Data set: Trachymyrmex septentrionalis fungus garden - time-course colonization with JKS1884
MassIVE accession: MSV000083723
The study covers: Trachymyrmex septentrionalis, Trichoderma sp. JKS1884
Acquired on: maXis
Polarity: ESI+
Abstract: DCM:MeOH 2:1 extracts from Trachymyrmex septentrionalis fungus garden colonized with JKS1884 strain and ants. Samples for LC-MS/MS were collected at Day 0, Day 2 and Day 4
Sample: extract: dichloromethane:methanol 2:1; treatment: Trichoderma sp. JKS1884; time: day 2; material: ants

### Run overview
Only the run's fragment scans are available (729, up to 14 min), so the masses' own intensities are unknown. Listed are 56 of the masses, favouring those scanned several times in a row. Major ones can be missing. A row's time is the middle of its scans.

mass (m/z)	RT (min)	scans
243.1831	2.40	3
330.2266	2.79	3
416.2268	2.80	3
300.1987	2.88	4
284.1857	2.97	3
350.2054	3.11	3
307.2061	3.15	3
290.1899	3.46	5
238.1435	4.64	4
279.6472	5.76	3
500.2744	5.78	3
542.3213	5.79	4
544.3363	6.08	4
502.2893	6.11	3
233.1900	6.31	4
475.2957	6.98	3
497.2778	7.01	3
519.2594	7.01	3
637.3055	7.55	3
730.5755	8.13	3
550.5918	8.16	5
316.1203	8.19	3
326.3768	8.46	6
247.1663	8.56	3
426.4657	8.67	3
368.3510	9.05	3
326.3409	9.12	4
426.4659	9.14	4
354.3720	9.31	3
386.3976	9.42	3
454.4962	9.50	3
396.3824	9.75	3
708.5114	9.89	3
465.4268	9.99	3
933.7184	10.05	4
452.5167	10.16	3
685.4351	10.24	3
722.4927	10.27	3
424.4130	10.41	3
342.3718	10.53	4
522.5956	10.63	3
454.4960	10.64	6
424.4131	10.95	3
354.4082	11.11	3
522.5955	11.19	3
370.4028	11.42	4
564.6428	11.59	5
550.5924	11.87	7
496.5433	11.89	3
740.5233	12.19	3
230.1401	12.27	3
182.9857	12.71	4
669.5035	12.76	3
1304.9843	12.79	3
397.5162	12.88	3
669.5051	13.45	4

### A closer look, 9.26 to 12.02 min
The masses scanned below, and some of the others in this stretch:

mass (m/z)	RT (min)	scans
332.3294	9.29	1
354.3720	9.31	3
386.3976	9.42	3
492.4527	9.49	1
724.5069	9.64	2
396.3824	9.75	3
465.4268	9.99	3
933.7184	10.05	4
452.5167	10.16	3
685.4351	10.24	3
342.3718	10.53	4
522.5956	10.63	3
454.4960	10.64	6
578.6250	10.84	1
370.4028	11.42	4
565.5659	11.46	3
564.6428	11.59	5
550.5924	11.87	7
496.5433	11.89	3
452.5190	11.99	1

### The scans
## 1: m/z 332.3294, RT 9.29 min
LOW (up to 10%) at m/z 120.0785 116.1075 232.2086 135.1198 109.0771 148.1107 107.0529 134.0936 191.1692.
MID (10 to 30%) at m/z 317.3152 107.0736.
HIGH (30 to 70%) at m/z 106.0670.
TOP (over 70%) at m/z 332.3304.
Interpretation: Composition C23H42N+; not identified further. This scan alone may not settle the call.

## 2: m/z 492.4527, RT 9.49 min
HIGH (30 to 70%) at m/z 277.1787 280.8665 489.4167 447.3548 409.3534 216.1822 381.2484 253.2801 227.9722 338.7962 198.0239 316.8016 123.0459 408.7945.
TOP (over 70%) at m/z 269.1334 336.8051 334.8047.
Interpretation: Tentative composition C30H63KNO+. This ion alone may not settle the call. Much of the strong signal is not assigned to this ion.

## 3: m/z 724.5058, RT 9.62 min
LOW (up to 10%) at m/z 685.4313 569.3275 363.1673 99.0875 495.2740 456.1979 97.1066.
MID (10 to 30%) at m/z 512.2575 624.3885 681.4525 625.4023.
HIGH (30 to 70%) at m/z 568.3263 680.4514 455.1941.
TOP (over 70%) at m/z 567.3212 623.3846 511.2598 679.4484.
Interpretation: Candidate ion formulas, none certain: C37H75NO10P+ 0.09.

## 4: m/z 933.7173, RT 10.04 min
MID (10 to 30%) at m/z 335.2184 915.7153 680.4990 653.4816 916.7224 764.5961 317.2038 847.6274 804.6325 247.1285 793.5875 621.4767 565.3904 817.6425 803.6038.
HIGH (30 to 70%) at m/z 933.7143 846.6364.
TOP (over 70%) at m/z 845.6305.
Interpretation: Neutral losses: H2O to 915.7153.

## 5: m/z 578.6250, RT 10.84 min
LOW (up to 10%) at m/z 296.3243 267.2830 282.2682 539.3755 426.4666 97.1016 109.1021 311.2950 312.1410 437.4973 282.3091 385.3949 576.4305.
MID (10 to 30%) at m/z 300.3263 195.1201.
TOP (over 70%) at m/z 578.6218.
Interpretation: Fragments with one fitting formula: 109.1021 C8H13+, 97.1016 C7H13+.

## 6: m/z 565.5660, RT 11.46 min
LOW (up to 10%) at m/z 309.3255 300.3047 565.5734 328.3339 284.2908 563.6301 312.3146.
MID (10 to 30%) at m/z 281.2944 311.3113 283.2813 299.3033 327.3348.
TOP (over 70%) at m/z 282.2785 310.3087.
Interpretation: Tentative composition C36H73N2O2+. This spectrum alone may not be enough to confirm it.

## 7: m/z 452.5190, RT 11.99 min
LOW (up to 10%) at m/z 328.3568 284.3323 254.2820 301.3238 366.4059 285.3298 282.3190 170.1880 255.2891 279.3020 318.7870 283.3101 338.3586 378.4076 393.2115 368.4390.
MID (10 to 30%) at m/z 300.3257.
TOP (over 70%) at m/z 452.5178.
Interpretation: Tentative composition C31H66N+. This scan alone may not settle the call.

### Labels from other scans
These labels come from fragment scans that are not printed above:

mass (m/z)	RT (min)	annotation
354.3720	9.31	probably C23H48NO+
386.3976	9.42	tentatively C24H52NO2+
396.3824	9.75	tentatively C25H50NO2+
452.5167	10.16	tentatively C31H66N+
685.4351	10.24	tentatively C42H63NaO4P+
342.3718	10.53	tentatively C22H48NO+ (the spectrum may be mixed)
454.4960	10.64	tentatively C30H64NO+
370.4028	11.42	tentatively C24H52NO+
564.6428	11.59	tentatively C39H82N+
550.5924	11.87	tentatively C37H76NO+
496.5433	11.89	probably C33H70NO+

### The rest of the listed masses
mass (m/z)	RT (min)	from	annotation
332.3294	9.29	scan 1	probably C23H42N+
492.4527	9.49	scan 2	tentatively C30H63KNO+ (the spectrum may be mixed)
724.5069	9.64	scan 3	unknown
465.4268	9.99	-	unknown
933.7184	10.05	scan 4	unknown
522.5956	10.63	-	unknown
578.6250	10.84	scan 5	unknown
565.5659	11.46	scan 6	tentatively C36H73N2O2+
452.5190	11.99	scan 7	tentatively C31H66N+